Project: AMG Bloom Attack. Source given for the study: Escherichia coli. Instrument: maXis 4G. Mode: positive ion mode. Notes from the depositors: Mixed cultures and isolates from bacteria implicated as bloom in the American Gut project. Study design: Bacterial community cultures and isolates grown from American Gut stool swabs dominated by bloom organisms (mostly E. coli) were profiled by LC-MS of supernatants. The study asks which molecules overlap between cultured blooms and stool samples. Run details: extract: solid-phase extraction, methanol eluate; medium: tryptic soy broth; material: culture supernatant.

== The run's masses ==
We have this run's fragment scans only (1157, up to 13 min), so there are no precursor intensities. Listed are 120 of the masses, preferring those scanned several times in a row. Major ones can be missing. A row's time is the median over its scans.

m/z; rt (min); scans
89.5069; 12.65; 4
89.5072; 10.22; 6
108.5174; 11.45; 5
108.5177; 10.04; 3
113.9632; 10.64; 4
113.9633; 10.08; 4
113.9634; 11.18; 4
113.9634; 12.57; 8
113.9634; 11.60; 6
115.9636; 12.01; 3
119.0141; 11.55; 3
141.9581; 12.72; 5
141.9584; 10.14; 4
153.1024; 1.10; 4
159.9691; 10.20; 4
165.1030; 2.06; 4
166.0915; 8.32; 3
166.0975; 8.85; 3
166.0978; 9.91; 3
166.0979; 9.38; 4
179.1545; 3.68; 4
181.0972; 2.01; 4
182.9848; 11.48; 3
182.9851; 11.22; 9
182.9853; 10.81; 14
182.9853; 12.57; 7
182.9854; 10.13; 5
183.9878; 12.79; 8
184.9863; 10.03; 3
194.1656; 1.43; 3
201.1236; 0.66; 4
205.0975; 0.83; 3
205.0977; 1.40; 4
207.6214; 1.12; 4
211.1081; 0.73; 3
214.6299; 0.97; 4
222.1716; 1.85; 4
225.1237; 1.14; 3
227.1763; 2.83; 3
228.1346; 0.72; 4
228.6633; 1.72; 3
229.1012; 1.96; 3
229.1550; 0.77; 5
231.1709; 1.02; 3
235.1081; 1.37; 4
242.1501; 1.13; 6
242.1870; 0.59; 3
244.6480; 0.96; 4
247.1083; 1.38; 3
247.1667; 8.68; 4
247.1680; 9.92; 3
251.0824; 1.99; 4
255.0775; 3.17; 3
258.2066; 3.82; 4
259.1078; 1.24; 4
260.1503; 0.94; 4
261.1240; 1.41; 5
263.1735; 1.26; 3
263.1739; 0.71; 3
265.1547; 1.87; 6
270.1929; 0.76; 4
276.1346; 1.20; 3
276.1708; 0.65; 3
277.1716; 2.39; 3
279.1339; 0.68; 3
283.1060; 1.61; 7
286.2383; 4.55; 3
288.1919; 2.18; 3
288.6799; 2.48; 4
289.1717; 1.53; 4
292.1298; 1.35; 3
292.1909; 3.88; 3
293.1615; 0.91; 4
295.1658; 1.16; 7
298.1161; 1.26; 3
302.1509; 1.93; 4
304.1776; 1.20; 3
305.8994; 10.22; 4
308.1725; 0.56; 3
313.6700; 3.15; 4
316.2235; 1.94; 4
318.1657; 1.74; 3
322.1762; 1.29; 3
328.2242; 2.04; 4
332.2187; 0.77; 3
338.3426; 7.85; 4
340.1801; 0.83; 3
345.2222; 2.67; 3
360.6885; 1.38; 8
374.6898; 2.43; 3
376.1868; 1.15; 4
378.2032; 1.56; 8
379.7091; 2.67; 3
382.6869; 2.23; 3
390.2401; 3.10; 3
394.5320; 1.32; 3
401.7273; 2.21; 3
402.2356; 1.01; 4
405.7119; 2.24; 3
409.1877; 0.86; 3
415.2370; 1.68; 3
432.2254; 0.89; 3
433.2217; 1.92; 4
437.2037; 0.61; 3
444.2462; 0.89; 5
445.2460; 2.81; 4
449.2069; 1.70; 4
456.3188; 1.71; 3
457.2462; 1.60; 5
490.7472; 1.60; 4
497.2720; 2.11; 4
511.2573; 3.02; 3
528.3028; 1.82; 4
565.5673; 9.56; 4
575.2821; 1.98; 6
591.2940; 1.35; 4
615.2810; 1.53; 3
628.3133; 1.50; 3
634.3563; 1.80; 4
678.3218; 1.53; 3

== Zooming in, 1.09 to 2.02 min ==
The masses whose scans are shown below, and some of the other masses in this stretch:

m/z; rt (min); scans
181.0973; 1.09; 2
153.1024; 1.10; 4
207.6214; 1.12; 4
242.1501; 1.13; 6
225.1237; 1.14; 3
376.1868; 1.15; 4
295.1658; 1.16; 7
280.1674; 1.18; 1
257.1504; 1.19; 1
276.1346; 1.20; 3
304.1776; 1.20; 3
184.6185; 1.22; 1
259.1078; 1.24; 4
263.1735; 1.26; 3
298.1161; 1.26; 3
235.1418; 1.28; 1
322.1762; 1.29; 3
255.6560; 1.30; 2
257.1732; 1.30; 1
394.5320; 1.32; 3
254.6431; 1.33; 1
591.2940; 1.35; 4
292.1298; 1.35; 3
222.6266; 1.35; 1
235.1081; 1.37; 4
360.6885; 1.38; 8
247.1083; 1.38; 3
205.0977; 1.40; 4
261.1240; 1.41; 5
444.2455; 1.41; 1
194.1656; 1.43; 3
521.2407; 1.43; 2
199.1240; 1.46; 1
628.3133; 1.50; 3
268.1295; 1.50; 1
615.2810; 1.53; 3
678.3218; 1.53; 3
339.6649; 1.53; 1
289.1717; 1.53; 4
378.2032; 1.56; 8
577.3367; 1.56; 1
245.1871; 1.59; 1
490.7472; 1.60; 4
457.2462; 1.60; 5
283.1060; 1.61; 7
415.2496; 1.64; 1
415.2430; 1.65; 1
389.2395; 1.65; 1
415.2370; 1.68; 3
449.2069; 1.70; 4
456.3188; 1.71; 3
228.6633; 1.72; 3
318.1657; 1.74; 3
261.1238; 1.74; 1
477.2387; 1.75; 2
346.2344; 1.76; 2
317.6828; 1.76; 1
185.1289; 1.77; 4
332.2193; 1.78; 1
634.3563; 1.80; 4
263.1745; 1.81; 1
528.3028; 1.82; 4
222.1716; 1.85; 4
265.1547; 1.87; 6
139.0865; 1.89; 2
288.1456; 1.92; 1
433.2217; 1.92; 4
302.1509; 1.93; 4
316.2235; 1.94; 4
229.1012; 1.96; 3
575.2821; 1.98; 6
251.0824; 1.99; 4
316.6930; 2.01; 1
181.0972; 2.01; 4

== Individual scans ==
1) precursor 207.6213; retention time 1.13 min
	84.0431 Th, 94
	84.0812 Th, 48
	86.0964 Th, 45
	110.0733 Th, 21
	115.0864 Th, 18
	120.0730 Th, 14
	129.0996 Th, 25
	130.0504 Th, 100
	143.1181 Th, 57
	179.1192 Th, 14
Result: Not annotated.

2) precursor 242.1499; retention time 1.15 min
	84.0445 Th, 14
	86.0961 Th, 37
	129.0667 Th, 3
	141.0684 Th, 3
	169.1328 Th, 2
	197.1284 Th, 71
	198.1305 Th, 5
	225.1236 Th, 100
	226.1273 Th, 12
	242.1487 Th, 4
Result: [M+H]+ of C11H19N3O3; a weak lead is CC(C)CC1NC(=O)C(CCC(N)=O)NC1=O or something close to it. Estimated probability 0.63.
Peak formulas, by exact mass: 242.1487 C11H20N3O3+ precursor; 225.1236 C11H17N2O3+ loss of NH3; 197.1284 C10H17N2O2+ loss of CH3NO; 86.0961 C5H12N+ loss of C6H8N2O3; 84.0445 C4H6NO+ loss of C7H14N2O2

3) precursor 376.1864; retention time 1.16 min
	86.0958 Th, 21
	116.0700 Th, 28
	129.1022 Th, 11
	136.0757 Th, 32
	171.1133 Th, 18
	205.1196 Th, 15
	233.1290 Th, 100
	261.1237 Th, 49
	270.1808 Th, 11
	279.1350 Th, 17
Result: [M+H]+ of C19H25N3O5; probably Pro-Tyr-Pro, O=C(NC(Cc1ccc(O)cc1)C(=O)N1CCCC1C(=O)O)C1CCCN1 or a near isomer. Estimated probability 0.70.
Peak formulas, by exact mass: 279.1350 C14H19N2O4+ loss of C5H7NO; 261.1237 C14H17N2O3+ loss of C5H9NO2; 233.1290 C13H17N2O2+ loss of C6H9NO3; 205.1196 C8H17N2O4+ loss of C11H9NO; 171.1133 C8H15N2O2+; 136.0757 C8H10NO+; 129.1022 C6H13N2O+; 116.0700 C5H10NO2+; 86.0958 C5H12N+

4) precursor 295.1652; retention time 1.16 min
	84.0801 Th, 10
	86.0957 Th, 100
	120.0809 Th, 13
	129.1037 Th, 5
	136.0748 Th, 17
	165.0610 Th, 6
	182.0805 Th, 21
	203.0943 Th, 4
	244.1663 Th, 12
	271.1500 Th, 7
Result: [M+H]+ of C15H22N2O4; a weak lead is H-Leu-Tyr-OH, CC(C)CC(N)C(=O)NC(Cc1ccc(O)cc1)C(=O)O or something close to it. Estimated probability 0.63. Likely class: Carboxylic acids and derivatives.
Peak formulas, by exact mass: 182.0805 C9H12NO3+ loss of C6H11NO; 136.0748 C8H10NO+ loss of C7H13NO3; 120.0809 C8H10N+ loss of C7H13NO4; 86.0957 C5H12N+; 84.0801 C5H10N+

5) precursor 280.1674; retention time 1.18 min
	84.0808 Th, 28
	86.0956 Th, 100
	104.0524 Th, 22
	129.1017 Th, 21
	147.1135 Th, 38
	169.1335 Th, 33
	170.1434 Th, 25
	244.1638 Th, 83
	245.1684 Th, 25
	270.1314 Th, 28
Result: Small ions: 86.0956 C5H12N+, 84.0808 C5H10N+.

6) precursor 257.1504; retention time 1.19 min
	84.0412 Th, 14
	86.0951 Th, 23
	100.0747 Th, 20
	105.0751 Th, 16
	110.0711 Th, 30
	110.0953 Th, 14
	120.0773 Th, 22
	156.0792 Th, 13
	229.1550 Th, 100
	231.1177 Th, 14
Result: C12H21N2O4+; most likely C12H20N2O4 as [M+H]+. No structure assigned. This scan alone may not settle the call. Estimated probability 0.77.
Peak formulas, by exact mass: 229.1550 C11H21N2O3+ loss of CO; 156.0792 C11H10N+; 110.0953 C7H12N+ loss of C5H9NO4; 100.0747 C5H10NO+ loss of C7H11NO3; 86.0951 C5H12N+ loss of C7H9NO4

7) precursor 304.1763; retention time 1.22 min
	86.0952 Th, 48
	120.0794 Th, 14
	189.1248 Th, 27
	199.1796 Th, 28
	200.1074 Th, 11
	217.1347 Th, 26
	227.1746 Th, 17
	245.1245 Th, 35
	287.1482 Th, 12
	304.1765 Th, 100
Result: C15H22N5O2+; most likely C15H21N5O2 as [M+H]+. No structure assigned. Estimated probability 0.75.
Peak formulas, by exact mass: 304.1765 C15H22N5O2+ precursor; 287.1482 C15H19N4O2+ loss of NH3; 217.1347 C13H17N2O+ loss of C2H5N3O; 200.1074 C13H14NO+ loss of C2H8N4O; 120.0794 C8H10N+ loss of C7H12N4O2; 86.0952 C5H12N+
Ranked candidates for C15H21N5O2 [M+H]+: N=C(N)NCCCC1NC(=O)C(Cc2ccccc2)NC1=O: 0.41; none of these: 0.59

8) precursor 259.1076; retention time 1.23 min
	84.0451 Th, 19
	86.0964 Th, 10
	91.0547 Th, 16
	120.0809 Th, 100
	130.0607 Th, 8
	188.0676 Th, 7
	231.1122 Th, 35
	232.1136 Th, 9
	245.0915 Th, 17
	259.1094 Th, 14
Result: Ion formula probably C14H15N2O3+. Estimated probability 0.64.
Peak formulas, by exact mass: 259.1094 C14H15N2O3+ precursor; 245.0915 C13H13N2O3+ loss of CH2; 231.1122 C13H15N2O2+ loss of CO; 120.0809 C8H10N+ loss of C6H5NO3; 91.0547 C7H7+ loss of C7H8N2O3; 84.0451 C4H6NO+ loss of C10H9NO2

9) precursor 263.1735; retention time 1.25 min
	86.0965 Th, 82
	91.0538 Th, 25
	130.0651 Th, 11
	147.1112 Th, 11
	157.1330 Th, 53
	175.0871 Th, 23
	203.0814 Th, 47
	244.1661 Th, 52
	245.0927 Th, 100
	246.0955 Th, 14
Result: Small ions: 147.1112 C6H15N2O2+, 130.0651 C9H8N+, 86.0965 C5H12N+.

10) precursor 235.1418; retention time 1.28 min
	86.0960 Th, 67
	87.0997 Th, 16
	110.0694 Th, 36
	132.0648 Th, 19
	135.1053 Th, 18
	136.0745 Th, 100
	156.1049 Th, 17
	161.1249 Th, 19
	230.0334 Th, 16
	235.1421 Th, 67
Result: Small ions: 132.0648 C5H10NO3+, 86.0960 C5H12N+.

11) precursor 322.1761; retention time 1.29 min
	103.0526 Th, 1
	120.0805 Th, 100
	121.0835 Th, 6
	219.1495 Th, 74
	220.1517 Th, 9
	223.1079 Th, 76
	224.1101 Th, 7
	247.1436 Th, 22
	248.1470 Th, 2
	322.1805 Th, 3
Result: [M+H]+ of C16H23N3O4; probably Val-Phe-Gly, CC(C)C(N)C(=O)NC(Cc1ccccc1)C(=O)NCC(=O)O or a near isomer. Estimated probability 0.79.
Peak formulas, by exact mass: 247.1436 C14H19N2O2+ loss of C2H5NO2; 223.1079 C11H15N2O3+ loss of C5H9NO; 219.1495 C13H19N2O+ loss of C3H5NO3; 120.0805 C8H10N+

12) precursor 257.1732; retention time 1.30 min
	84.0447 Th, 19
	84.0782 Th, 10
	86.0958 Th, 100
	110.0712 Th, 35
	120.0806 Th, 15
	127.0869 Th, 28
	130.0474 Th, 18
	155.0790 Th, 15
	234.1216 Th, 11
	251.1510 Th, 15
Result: Small ions: 120.0806 C8H10N+, 86.0958 C5H12N+.

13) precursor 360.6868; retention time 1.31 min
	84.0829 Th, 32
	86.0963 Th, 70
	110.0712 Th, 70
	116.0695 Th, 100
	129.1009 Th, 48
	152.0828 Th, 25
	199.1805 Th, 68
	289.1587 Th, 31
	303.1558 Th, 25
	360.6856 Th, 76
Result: Small ions: 116.0695 C5H10NO2+, 86.0963 C5H12N+.

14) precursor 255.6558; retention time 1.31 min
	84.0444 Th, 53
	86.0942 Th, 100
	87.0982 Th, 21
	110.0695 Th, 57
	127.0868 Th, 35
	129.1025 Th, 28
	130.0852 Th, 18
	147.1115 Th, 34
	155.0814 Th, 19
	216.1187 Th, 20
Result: Unassigned.

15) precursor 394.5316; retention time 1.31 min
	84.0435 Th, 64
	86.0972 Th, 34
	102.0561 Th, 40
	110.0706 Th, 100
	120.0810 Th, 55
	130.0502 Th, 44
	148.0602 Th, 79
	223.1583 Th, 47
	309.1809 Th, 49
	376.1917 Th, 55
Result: Small ions: 120.0810 C8H10N+, 102.0561 C4H8NO2+, 86.0972 C5H12N+.

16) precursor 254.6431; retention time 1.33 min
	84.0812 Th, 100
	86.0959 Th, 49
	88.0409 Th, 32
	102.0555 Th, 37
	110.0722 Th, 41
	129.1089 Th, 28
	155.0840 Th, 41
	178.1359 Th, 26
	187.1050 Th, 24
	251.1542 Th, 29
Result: Not annotated.

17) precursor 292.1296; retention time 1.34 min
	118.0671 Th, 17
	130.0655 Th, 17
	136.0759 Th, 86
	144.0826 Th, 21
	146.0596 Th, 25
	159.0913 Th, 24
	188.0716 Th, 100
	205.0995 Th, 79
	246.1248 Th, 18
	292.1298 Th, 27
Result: [M+H]+ of C14H17N3O4; probably NC(CO)C(=O)NC(Cc1c[nH]c2ccccc12)C(=O)O or a near isomer. Estimated probability 0.72.
Peak formulas, by exact mass: 292.1298 C14H18N3O4+ precursor; 246.1248 C13H16N3O2+ loss of CH2O2; 188.0716 C11H10NO2+ loss of C3H8N2O2; 159.0913 C10H11N2+ loss of C4H7NO4; 146.0596 C9H8NO+ loss of C5H10N2O3; 136.0759 C8H10NO+ loss of C6H8N2O3; 130.0655 C9H8N+ loss of C5H10N2O4

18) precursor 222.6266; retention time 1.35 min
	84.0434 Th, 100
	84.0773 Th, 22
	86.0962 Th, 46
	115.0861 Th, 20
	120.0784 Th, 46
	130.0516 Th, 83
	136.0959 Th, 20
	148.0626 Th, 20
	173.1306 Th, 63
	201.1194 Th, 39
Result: No confident match or formula.

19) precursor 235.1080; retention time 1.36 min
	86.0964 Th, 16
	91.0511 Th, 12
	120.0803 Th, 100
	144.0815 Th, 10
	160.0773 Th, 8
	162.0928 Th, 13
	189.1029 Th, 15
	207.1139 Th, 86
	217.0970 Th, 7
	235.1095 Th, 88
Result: [M+H]+ of C12H14N2O3; a weak lead is CYCLO(-PHE-SER), O=C1NC(Cc2ccccc2)C(=O)NC1CO or something close to it. Estimated probability 0.59. Likely class: Carboxylic acids and derivatives.
Peak formulas, by exact mass: 235.1095 C12H15N2O3+ precursor; 217.0970 C12H13N2O2+ loss of H2O; 207.1139 C11H15N2O2+ loss of CO; 189.1029 C11H13N2O+ loss of CH2O2; 144.0815 C10H10N+ loss of C2H5NO3; 120.0803 C8H10N+ loss of C4H5NO3; 91.0511 C2H7N2O2+ loss of C10H8O

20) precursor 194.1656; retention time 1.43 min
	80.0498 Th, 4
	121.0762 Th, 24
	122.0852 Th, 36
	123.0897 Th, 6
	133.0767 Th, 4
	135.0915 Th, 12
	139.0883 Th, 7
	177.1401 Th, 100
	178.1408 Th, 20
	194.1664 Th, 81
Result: Ion formula C11H20N3+; adduct and structure open. This scan alone may not settle the call.

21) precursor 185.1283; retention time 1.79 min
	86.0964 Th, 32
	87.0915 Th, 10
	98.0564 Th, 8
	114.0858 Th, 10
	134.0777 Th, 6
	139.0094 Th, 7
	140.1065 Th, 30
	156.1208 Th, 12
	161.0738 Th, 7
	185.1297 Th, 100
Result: C9H17N2O2+; most likely C9H16N2O2 as [M+H]+. No structure assigned. Estimated probability 0.72.
Peak formulas, by exact mass: 185.1297 C9H17N2O2+ precursor; 140.1065 C8H14NO+ loss of CH3NO; 87.0915 C4H11N2+ loss of C5H6O2; 86.0964 C5H12N+ loss of C4H5NO2
Ranked candidates for C9H16N2O2 [M+H]+: 3-methyl-6-(2-methylpropyl)piperazine-2,5-dione, CC(C)CC1NC(=O)C(C)NC1=O: 0.14; 3-[(2S)-Butan-2-yl]-6-methylpiperazine-2,5-dione, CCC(C)C1NC(=O)C(C)NC1=O: 0.07; 3-butyl-6-methylpiperazine-2,5-dione, CCCCC1NC(=O)C(C)NC1=O: 0.06; 4-methyl-2-(prop-2-enoylamino)pentanamide, C=CC(=O)NC(CC(C)C)C(N)=O: 0.04; none of these: 0.69

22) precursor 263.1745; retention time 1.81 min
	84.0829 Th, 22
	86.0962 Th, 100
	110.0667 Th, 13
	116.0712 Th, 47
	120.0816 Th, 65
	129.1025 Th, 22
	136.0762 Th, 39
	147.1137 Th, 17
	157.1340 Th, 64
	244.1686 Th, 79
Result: Ion formula probably C15H23N2O2+. This scan alone may not settle the call. Estimated probability 0.62.
Peak formulas, by exact mass: 157.1340 C8H17N2O+ loss of C7H6O; 147.1137 C6H15N2O2+ loss of C9H8; 136.0762 C8H10NO+ loss of C7H13NO; 129.1025 C6H13N2O+ loss of C9H10O; 120.0816 C8H10N+ loss of C7H13NO2; 116.0712 C5H10NO2+ loss of C10H13N; 86.0962 C5H12N+ loss of C10H11NO2

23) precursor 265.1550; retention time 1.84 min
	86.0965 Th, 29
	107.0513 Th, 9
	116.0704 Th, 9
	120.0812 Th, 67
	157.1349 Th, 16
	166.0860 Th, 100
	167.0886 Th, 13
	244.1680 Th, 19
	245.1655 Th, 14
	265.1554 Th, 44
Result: C14H21N2O3+; most likely C14H20N2O3 as [M+H]+. No structure assigned. This scan alone may not settle the call. Estimated probability 0.81.
Peak formulas, by exact mass: 265.1554 C14H21N2O3+ precursor; 166.0860 C9H12NO2+ loss of C5H9NO; 120.0812 C8H10N+ loss of C6H11NO3; 116.0704 C5H10NO2+ loss of C9H11NO; 86.0965 C5H12N+ loss of C9H9NO3

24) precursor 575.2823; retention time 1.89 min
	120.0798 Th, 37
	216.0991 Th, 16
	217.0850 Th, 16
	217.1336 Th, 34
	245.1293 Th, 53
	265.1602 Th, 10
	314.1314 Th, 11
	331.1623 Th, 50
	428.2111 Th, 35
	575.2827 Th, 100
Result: [M+H]+ of C27H38N6O8; probably NC(=O)CCC(NC(=O)C1CCCN1C(=O)C1CCCN1C(=O)C(N)Cc1ccccc1)C(=O)NC(CO)C(=O)O or a near isomer. Estimated probability 0.72.
Peak formulas, by exact mass: 575.2827 C27H39N6O8+ precursor; 217.1336 C13H17N2O+; 217.0850 C13H13O3+; 120.0798 C8H10N+

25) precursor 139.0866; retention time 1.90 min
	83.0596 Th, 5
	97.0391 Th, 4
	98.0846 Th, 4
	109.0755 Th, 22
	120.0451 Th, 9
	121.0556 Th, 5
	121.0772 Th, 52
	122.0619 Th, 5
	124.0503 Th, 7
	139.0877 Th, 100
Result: Ion formula probably C7H11N2O+. Estimated probability 0.82.
Peak formulas, by exact mass: 139.0877 C7H11N2O+ precursor; 121.0772 C7H9N2+ loss of H2O; 109.0755 C6H9N2+ loss of CH2O; 97.0391 C4H5N2O+ loss of C3H6; 83.0596 C4H7N2+ loss of C3H4O

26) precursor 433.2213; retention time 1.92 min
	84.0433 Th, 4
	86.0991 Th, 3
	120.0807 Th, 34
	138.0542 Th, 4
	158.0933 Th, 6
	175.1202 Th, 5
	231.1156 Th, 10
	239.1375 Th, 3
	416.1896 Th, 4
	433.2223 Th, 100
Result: Ion formula probably C20H29N6O5+. This scan alone may not settle the call. Estimated probability 0.62.
Peak formulas, by exact mass: 433.2223 C20H29N6O5+ precursor; 416.1896 C20H26N5O5+ loss of NH3; 239.1375 C12H19N2O3+ loss of C8H10N4O2; 138.0542 C7H8NO2+; 120.0807 C8H10N+; 84.0433 C4H6NO+
Ranked candidates for C20H28N6O5 [M+H]+: PyroGlu-Phe-Arg, NC(N)=NCCCC(NC(=O)C(Cc1ccccc1)NC(=O)C1CCC(=O)N1)C(=O)O: 0.20; none of these: 0.80

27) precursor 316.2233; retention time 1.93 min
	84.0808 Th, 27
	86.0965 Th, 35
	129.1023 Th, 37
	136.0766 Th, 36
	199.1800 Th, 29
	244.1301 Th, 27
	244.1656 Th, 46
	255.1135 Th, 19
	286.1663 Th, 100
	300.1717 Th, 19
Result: C15H30N3O4+; most likely C15H29N3O4 as [M+H]+. No structure assigned. Estimated probability 0.86.
Peak formulas, by exact mass: 244.1656 C11H22N3O3+ loss of C4H8O; 244.1301 C10H18N3O4+ loss of C5H12; 199.1800 C11H23N2O+ loss of C4H7NO3; 136.0766 C8H10NO+; 129.1023 C6H13N2O+ loss of C9H17NO3; 86.0965 C5H12N+; 84.0808 C5H10N+

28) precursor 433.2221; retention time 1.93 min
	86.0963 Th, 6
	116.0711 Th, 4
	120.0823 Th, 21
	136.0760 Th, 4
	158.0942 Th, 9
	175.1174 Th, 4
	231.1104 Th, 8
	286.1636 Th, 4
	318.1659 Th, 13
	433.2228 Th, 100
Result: Small ions: 116.0711 C5H10NO2+, 86.0963 C5H12N+.

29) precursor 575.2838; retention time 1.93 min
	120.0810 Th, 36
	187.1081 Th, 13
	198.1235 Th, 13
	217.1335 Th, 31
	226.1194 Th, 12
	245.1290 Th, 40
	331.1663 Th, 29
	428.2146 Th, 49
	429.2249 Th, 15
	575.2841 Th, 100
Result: [M+H]+ of C27H38N6O8; probably NC(=O)CCC(NC(=O)C1CCCN1C(=O)C1CCCN1C(=O)C(N)Cc1ccccc1)C(=O)NC(CO)C(=O)O or a near isomer. Estimated probability 0.74. Likely class: Polypeptides.
Peak formulas, by exact mass: 575.2841 C27H39N6O8+ precursor; 245.1290 C14H17N2O2+; 217.1335 C13H17N2O+; 198.1235 C9H16N3O2+; 187.1081 C8H15N2O3+; 120.0810 C8H10N+

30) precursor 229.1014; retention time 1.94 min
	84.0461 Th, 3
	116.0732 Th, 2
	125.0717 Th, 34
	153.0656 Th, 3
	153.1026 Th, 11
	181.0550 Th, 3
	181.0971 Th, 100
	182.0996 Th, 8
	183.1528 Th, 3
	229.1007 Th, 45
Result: [M+H]+ of C10H16N2O2S; a weak lead is cyclo(methionylpropyl), CSCCC1NC(=O)C2CCCN2C1=O or something close to it. Estimated probability 0.60.
Peak formulas, by exact mass: 229.1007 C10H17N2O2S+ precursor; 181.0971 C9H13N2O2+ loss of CH4S; 153.1026 C8H13N2O+ loss of C2H4OS; 125.0717 C6H9N2O+ loss of C4H8OS

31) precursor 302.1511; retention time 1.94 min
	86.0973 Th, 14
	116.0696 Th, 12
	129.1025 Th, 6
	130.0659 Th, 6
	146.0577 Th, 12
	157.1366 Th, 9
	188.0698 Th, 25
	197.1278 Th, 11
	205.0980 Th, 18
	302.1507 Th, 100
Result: C16H20N3O3+; most likely C16H19N3O3 as [M+H]+. No structure assigned. Estimated probability 0.81.
Peak formulas, by exact mass: 302.1507 C16H20N3O3+ precursor; 205.0980 C11H13N2O2+ loss of C5H7NO; 197.1278 C10H17N2O2+ loss of C6H3NO; 188.0698 C11H10NO2+ loss of C5H10N2O; 130.0659 C9H8N+ loss of C7H12N2O3; 129.1025 C6H13N2O+ loss of C10H7NO2; 116.0696 C5H10NO2+ loss of C11H10N2O; 86.0973 C5H12N+
Ranked candidates for C16H19N3O3 [M+H]+: prolyltryptophan, O=C(O)C(Cc1c[nH]c2ccccc12)NC(=O)C1CCCN1: 0.37; none of these: 0.63

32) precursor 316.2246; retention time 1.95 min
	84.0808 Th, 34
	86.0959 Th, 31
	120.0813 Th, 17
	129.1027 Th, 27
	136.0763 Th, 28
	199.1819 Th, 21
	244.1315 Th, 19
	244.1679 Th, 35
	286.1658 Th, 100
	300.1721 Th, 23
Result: C15H30N3O4+; most likely C15H29N3O4 as [M+H]+. No structure assigned. Estimated probability 0.96.
Peak formulas, by exact mass: 199.1819 C11H23N2O+ loss of C4H7NO3; 136.0763 C8H10NO+; 129.1027 C6H13N2O+ loss of C9H17NO3; 120.0813 C8H10N+; 86.0959 C5H12N+; 84.0808 C5H10N+

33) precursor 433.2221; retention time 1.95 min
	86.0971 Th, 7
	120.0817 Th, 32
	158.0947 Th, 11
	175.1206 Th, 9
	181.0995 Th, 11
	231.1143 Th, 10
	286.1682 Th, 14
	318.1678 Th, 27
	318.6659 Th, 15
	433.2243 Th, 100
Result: Small ions: 86.0971 C5H12N+.

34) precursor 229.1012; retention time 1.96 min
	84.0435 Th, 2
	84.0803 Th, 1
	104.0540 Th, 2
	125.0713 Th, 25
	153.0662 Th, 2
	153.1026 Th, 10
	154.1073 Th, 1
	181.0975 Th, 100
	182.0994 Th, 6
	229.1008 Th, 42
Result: [M+H]+ of C10H16N2O2S; a weak lead is cyclo(methionylpropyl), CSCCC1NC(=O)C2CCCN2C1=O or something close to it. Estimated probability 0.60.
Peak formulas, by exact mass: 229.1008 C10H17N2O2S+ precursor; 181.0975 C9H13N2O2+ loss of CH4S; 153.1026 C8H13N2O+ loss of C2H4OS; 125.0713 C6H9N2O+ loss of C4H8OS

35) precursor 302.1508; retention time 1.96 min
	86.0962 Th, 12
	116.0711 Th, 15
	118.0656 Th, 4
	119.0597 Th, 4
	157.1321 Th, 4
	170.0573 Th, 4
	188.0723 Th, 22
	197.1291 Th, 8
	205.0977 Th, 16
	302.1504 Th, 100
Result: C16H20N3O3+; most likely C16H19N3O3 as [M+H]+. No structure assigned. Estimated probability 0.80.
Peak formulas, by exact mass: 302.1504 C16H20N3O3+ precursor; 205.0977 C11H13N2O2+ loss of C5H7NO; 197.1291 C10H17N2O2+ loss of C6H3NO; 170.0573 C6H8N3O3+ loss of C10H12; 119.0597 C7H7N2+ loss of C9H13NO3; 118.0656 C8H8N+ loss of C8H12N2O3; 116.0711 C5H10NO2+ loss of C11H10N2O; 86.0962 C5H12N+
Ranked candidates for C16H19N3O3 [M+H]+: prolyltryptophan, O=C(O)C(Cc1c[nH]c2ccccc12)NC(=O)C1CCCN1: 0.15; none of these: 0.85

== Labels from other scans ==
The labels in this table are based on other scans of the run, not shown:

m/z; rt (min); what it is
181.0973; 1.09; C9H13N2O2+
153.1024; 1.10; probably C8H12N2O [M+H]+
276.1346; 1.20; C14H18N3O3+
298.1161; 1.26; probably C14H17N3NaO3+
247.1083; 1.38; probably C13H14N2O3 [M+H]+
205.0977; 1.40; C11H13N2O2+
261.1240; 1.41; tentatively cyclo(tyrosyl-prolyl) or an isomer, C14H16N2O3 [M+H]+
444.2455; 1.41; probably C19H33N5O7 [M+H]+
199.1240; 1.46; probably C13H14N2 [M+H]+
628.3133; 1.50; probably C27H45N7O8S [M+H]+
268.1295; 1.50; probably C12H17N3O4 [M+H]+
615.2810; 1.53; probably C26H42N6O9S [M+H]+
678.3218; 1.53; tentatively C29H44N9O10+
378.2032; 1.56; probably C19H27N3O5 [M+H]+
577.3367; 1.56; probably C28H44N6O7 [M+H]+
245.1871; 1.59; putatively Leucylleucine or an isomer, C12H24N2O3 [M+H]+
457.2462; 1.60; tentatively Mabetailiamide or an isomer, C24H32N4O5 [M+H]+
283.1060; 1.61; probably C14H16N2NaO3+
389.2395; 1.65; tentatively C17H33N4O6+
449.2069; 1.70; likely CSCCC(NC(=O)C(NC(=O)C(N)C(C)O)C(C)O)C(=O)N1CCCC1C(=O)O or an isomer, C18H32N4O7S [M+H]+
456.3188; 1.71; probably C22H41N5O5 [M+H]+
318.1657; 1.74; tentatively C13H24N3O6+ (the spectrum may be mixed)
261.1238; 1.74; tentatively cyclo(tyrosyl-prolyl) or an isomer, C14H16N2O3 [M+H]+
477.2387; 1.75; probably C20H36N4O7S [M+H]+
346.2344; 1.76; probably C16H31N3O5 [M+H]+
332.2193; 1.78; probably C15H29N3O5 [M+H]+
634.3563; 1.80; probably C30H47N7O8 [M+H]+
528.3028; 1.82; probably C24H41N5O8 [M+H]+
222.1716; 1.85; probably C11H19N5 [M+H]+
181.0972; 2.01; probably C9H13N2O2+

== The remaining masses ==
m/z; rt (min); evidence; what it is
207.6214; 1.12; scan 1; not assigned
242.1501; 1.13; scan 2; tentatively CC(C)CC1NC(=O)C(CCC(N)=O)NC1=O or an isomer, C11H19N3O3 [M+H]+
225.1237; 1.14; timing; probably [M+H-NH3]+ of the molecule that gives 242.1501 (tentatively CC(C)CC1NC(=O)C(CCC(N)=O)NC1=O or an isomer)
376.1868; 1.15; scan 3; likely Pro-Tyr-Pro or an isomer, C19H25N3O5 [M+H]+
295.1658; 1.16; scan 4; tentatively H-Leu-Tyr-OH or an isomer, C15H22N2O4 [M+H]+
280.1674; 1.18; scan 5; not assigned
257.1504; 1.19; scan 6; probably C12H20N2O4 [M+H]+
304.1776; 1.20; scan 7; probably C15H21N5O2 [M+H]+
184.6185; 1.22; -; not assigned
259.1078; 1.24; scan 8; tentatively C14H15N2O3+
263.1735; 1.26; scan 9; not assigned
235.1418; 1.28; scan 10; not assigned
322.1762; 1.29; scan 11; likely Val-Phe-Gly or an isomer, C16H23N3O4 [M+H]+
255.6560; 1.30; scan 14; not assigned
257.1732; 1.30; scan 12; not assigned
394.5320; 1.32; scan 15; not assigned
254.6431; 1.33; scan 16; not assigned
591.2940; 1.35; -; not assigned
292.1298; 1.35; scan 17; likely NC(CO)C(=O)NC(Cc1c[nH]c2ccccc12)C(=O)O or an isomer, C14H17N3O4 [M+H]+
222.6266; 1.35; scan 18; not assigned
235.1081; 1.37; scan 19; tentatively CYCLO(-PHE-SER) or an isomer, C12H14N2O3 [M+H]+
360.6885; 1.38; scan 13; not assigned
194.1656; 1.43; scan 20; probably C11H20N3+
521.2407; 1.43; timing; probably [2M+H]+ of the molecule that gives 261.1240 (tentatively cyclo(tyrosyl-prolyl) or an isomer)
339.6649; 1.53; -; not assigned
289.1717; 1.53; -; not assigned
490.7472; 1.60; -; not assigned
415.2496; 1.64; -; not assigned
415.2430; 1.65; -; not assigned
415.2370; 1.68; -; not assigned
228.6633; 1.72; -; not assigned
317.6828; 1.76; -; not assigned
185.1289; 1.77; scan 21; probably C9H16N2O2 [M+H]+
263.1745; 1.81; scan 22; tentatively C15H23N2O2+
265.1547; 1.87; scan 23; probably C14H20N2O3 [M+H]+
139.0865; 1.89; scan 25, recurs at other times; tentatively C7H11N2O+ (perhaps background, or a peak's tail)
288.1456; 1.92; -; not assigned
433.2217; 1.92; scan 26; tentatively C20H29N6O5+
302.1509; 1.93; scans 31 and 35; probably C16H19N3O3 [M+H]+
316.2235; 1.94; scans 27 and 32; probably C15H29N3O4 [M+H]+
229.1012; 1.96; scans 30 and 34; tentatively cyclo(methionylpropyl) or an isomer, C10H16N2O2S [M+H]+
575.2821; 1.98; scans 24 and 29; likely NC(=O)CCC(NC(=O)C1CCCN1C(=O)C1CCCN1C(=O)C(N)Cc1ccccc1)C(=O)NC(CO)C(=O)O or an isomer, C27H38N6O8 [M+H]+
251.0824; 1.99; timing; probably [M+Na]+ of the molecule that gives 229.1012 (tentatively cyclo(methionylpropyl) or an isomer)
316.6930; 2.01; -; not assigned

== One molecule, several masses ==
- At 1.13 min, 2 masses probably come from one molecule, tentatively CC(C)CC1NC(=O)C(CCC(N)=O)NC1=O or an isomer (C11H19N3O3): 242.1501 [M+H]+ and 225.1237 [M+H-NH3]+.
- At 1.41 min, 2 masses probably come from one molecule, tentatively cyclo(tyrosyl-prolyl) or an isomer (C14H16N2O3): 261.1240 [M+H]+ and 521.2407 [2M+H]+.
- At 1.96 min, 2 masses probably come from one molecule, tentatively cyclo(methionylpropyl) or an isomer (C10H16N2O2S): 229.1012 [M+H]+ and 251.0824 [M+Na]+.